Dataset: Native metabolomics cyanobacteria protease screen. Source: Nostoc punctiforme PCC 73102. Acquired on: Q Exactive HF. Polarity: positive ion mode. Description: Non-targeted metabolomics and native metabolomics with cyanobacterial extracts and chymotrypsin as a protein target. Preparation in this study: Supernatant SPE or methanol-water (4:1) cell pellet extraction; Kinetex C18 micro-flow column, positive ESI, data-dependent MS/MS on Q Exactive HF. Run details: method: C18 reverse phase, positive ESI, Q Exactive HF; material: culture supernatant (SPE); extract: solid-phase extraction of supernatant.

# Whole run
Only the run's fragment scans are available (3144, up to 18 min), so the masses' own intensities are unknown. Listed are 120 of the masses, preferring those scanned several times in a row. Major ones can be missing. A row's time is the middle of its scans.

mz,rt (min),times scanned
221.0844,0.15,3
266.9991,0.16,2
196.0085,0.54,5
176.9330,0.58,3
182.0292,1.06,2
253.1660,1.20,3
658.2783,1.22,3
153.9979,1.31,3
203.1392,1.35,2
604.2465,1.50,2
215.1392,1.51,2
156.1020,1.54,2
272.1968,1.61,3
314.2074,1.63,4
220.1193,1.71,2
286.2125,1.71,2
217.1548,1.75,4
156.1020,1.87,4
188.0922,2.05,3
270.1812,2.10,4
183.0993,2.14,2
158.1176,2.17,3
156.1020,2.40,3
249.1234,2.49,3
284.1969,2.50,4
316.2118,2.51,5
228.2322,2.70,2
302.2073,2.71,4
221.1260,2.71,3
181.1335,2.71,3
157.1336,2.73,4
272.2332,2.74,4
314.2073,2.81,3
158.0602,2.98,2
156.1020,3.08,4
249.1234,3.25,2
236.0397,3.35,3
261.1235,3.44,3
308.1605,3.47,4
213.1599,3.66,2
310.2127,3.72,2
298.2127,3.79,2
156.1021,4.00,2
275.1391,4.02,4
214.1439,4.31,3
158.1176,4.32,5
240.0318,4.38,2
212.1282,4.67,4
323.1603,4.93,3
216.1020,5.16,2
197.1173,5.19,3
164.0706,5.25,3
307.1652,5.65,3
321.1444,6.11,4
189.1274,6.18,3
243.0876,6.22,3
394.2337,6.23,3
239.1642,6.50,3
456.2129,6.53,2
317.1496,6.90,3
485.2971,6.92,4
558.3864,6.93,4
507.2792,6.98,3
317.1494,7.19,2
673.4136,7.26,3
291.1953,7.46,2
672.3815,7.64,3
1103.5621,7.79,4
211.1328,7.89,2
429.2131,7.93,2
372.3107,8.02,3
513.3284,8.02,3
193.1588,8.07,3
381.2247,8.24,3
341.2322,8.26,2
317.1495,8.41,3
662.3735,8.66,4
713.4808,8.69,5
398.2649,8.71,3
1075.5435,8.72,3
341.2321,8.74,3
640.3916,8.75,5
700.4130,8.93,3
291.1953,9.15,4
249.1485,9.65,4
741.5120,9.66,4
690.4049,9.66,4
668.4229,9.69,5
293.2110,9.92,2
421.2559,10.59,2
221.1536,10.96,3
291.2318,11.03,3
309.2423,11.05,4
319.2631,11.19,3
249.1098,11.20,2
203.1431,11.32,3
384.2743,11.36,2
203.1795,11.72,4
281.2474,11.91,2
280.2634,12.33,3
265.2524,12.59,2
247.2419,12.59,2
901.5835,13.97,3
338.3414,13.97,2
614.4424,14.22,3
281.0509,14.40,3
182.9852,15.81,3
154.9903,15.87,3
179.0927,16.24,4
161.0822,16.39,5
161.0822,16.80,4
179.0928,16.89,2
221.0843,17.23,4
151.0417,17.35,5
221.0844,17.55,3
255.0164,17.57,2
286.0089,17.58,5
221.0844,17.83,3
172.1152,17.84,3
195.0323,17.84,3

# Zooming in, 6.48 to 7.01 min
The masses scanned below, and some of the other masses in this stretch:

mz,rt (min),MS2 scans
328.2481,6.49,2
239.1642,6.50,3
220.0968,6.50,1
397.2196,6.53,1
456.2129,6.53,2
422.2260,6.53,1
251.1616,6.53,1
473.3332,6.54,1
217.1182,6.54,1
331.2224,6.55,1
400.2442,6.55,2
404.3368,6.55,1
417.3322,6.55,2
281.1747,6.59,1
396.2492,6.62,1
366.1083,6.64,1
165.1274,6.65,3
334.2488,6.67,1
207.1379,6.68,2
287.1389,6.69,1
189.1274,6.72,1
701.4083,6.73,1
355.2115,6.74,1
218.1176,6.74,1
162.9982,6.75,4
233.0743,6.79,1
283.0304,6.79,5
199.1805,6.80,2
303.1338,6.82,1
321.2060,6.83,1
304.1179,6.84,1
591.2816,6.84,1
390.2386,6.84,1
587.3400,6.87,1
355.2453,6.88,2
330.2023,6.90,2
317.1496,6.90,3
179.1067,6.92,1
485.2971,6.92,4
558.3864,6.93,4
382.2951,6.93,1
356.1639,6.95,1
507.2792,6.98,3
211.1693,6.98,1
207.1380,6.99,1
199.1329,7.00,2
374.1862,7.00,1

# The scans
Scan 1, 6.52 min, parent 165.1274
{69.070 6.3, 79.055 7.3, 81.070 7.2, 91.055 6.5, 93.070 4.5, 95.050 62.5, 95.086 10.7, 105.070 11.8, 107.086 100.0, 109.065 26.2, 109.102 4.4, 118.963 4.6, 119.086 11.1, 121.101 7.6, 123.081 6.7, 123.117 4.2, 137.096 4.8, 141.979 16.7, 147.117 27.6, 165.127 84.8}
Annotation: Ion formula C11H17O+; adduct and structure open. Confidence 1.00.

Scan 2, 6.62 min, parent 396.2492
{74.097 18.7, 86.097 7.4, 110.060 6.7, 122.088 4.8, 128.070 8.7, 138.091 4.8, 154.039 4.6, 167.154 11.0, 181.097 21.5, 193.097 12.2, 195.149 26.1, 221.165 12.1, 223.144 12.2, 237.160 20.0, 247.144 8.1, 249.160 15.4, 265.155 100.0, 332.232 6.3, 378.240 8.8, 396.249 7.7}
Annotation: Best ion formula, uncertain: C20H34N3O5+. Confidence 0.77.

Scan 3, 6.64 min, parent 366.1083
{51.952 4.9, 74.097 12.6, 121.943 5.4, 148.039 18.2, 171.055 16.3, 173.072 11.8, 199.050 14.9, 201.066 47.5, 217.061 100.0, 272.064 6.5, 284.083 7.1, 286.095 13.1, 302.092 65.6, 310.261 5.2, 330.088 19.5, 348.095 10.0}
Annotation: Neutral losses: 2 H2O to 330.088. Fragments with one fitting formula: 74.097 C4H12N+.

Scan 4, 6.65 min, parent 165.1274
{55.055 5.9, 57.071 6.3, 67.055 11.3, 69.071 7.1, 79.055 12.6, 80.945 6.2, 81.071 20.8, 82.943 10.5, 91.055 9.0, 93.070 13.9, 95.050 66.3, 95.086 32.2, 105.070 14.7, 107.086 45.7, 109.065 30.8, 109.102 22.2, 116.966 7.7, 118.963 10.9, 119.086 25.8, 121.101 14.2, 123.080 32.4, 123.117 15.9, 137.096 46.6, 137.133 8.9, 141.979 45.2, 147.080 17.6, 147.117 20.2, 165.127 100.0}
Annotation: Ion formula C11H17O+; adduct and structure open. Confidence 1.00.

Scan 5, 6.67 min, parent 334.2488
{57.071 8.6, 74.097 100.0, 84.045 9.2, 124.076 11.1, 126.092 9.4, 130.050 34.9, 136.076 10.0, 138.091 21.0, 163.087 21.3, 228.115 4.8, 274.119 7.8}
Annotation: Fragments with one fitting formula: 163.087 C9H11N2O+, 138.091 C8H12NO+, 130.050 C5H8NO3+, 124.076 C7H10NO+, 74.097 C4H12N+.

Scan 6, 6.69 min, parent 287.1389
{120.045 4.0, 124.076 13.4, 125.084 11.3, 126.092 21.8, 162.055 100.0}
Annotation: Ion formula C16H19N2O3+; adduct and structure open. Confidence 0.99.

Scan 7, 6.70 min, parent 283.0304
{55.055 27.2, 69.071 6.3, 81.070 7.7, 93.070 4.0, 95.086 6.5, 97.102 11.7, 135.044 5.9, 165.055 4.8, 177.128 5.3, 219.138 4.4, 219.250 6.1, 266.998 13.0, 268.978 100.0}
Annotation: Reads as inorganic or metal-containing ion. A better scan would help confirm this. Confidence 0.78.

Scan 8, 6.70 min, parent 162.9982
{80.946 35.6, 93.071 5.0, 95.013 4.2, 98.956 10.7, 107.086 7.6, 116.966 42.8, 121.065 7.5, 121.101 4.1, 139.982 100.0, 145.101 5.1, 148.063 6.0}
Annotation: Reads as inorganic or metal-containing ion. Confidence 0.80.

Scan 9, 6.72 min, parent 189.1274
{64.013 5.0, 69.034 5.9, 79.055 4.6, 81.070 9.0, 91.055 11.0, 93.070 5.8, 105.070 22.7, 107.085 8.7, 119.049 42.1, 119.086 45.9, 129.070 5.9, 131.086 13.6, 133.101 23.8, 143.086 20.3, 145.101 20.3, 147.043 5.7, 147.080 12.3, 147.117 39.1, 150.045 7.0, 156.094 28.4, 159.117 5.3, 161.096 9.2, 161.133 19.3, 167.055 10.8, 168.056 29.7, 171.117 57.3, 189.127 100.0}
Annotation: Ion formula C13H17O+; adduct and structure open. Confidence 1.00.

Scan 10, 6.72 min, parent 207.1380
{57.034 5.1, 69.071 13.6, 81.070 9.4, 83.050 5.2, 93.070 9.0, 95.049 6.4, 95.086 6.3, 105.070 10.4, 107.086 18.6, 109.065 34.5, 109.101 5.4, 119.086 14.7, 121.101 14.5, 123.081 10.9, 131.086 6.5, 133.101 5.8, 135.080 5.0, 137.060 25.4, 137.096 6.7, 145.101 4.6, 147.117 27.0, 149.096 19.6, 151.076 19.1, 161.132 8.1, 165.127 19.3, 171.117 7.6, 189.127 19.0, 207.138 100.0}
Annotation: Ion formula C13H19O2+; adduct and structure open. Confidence 1.00.

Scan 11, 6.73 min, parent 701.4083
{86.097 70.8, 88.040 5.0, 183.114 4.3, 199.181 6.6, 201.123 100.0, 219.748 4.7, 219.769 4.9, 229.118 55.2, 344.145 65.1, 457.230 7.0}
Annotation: Likely formula C32H56N6O11 ([M+H]+, ion C32H57N6O11+). Confidence 0.72.
Ranked candidates for C32H56N6O11 [M+H]+:
CC(C)CC(N)C(=O)NC(CC(=O)O)C(=O)NC(CC(C)C)C(=O)NC(CC(C)C)C(=O)NC(CC(=O)O)C(=O)NC(CC(C)C)C(=O)O 15%
CCC(C)C(NC(=O)C(CC(C)C)NC(=O)C(CC(C)C)NC(=O)C(CC(=O)O)NC(=O)C(NC(=O)C(N)CCC(=O)O)C(C)C)C(=O)O 5%
none of these 80%

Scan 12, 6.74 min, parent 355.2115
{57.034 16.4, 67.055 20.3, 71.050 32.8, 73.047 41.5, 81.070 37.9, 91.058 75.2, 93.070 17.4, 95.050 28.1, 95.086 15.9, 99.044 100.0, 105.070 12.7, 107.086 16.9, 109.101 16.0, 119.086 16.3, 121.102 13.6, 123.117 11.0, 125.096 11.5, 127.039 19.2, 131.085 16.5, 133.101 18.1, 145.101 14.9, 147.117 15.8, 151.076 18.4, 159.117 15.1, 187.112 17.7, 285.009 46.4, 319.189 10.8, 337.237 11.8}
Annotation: Likely formula C19H30O6 ([M+H]+, ion C19H31O6+). Confidence 0.84.

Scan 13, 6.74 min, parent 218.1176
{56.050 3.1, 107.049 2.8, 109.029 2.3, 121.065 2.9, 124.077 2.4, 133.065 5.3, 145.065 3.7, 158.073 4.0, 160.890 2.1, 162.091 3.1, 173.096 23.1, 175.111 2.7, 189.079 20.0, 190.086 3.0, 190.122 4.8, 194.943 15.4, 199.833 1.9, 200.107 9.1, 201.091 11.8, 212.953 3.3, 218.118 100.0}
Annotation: Neutral losses: NH3 to 201.091, H2O to 200.107, C2H4 to 190.086, CH3NO to 173.096. Likely formula C13H15NO2 ([M+H]+, ion C13H16NO2+). Confidence 0.79.

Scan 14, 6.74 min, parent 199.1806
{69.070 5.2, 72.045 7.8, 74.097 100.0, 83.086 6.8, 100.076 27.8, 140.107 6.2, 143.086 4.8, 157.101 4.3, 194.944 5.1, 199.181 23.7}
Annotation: Likely formula C11H22N2O ([M+H]+, ion C11H23N2O+). Confidence 0.94.
Ranked candidates for C11H22N2O [M+H]+:
3-cyclohexyl-1,1-diethylurea, CCN(CC)C(=O)NC1CCCCC1 20%
none of these 80%

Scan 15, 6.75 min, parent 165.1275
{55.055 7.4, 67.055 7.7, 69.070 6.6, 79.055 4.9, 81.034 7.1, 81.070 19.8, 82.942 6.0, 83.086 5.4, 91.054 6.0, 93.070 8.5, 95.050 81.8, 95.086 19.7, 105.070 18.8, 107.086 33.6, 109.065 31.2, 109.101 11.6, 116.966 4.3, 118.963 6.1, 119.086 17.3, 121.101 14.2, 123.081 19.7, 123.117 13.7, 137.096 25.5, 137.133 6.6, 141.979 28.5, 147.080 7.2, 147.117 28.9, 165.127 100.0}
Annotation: Ion formula C11H17O+; adduct and structure open. Confidence 1.00.

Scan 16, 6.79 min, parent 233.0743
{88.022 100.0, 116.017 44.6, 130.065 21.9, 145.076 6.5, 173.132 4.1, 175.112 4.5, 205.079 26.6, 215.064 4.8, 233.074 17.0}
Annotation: Likely formula C12H12N2OS ([M+H]+, ion C12H13N2OS+). Confidence 0.94.
Ranked candidates for C12H12N2OS [M+H]+:
O=C1NCCSC1c1c[nH]c2ccccc12 (in silico) 8%
O=C1SCCNC1c1c[nH]c2ccccc12 (in silico) 5%
O=CN1CCSC1c1c[nH]c2ccccc12 (in silico) 4%
none of these 83%

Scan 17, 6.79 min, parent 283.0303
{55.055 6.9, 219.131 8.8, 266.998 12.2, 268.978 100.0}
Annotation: Reads as inorganic or metal-containing ion. A better scan would help confirm this. Confidence 0.78.

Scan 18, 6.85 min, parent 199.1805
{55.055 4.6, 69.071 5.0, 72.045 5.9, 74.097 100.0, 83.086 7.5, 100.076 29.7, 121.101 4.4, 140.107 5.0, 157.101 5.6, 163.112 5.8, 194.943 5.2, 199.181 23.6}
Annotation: Tentatively 3-cyclohexyl-1,1-diethylurea, CCN(CC)C(=O)NC1CCCCC1 or a related isomer (C11H22N2O, [M+H]+). Confidence 0.50.
Ranked candidates for C11H22N2O [M+H]+:
3-cyclohexyl-1,1-diethylurea, CCN(CC)C(=O)NC1CCCCC1 30%
none of these 70%

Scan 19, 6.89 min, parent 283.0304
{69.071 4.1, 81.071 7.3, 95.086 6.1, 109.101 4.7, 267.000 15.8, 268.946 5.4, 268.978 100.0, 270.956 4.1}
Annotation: Reads as inorganic or metal-containing ion. A better scan would help confirm this. Confidence 0.78.

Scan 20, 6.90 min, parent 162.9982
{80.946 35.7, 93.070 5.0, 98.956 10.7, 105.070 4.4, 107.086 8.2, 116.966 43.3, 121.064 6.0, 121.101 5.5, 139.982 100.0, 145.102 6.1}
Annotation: Reads as inorganic or metal-containing ion. Confidence 0.80.

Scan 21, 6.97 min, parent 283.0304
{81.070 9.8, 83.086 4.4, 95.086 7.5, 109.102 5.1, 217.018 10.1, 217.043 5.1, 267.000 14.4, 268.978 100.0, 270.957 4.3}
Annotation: Reads as inorganic or metal-containing ion. A better scan would help confirm this. Confidence 0.78.

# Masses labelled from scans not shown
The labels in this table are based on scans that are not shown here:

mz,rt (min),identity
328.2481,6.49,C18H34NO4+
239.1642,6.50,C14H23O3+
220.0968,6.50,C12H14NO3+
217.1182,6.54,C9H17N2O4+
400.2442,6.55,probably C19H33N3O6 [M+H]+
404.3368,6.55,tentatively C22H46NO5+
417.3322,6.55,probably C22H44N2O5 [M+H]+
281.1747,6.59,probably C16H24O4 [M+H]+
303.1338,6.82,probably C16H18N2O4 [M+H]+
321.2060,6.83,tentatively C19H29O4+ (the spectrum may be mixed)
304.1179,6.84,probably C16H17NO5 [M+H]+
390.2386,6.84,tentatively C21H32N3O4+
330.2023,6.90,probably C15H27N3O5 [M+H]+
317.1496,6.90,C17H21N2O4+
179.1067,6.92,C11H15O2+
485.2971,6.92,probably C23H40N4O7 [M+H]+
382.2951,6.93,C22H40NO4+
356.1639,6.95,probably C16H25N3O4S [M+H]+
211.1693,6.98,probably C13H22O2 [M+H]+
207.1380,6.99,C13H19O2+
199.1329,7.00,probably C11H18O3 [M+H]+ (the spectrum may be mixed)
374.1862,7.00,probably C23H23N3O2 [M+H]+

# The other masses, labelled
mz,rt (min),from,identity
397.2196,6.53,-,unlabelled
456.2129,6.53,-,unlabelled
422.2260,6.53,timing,probably [M+Na]+ of the molecule that gives 400.2442 (C19H33N3O6)
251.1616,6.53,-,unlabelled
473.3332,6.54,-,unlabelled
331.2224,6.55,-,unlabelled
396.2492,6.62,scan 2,tentatively C20H34N3O5+
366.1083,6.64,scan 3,unlabelled
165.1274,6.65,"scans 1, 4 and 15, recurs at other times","C11H17O+ (perhaps background, or a peak's tail)"
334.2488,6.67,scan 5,unlabelled
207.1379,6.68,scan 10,C13H19O2+
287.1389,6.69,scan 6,C16H19N2O3+
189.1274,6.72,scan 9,C13H17O+
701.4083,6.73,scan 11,probably C32H56N6O11 [M+H]+
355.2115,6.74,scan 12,probably C19H30O6 [M+H]+
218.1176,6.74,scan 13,probably C13H15NO2 [M+H]+
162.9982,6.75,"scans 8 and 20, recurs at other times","probably an inorganic or metal-containing ion (perhaps background, or a peak's tail)"
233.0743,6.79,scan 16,probably C12H12N2OS [M+H]+
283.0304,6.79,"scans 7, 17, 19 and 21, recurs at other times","probably an inorganic or metal-containing ion (perhaps background, or a peak's tail)"
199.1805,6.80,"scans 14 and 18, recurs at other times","tentatively 3-cyclohexyl-1,1-diethylurea or an isomer, C11H22N2O [M+H]+ (perhaps background, or a peak's tail)"
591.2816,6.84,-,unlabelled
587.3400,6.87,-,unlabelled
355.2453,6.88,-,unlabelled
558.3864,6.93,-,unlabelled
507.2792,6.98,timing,probably [M+Na]+ of the molecule that gives 485.2971 (C23H40N4O7)

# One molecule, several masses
- At 6.55 min, 2 masses probably come from one molecule, C19H33N3O6: 400.2442 [M+H]+ and 422.2260 [M+Na]+.
- At 6.92 min, 2 masses probably come from one molecule, C23H40N4O7: 485.2971 [M+H]+ and 507.2792 [M+Na]+.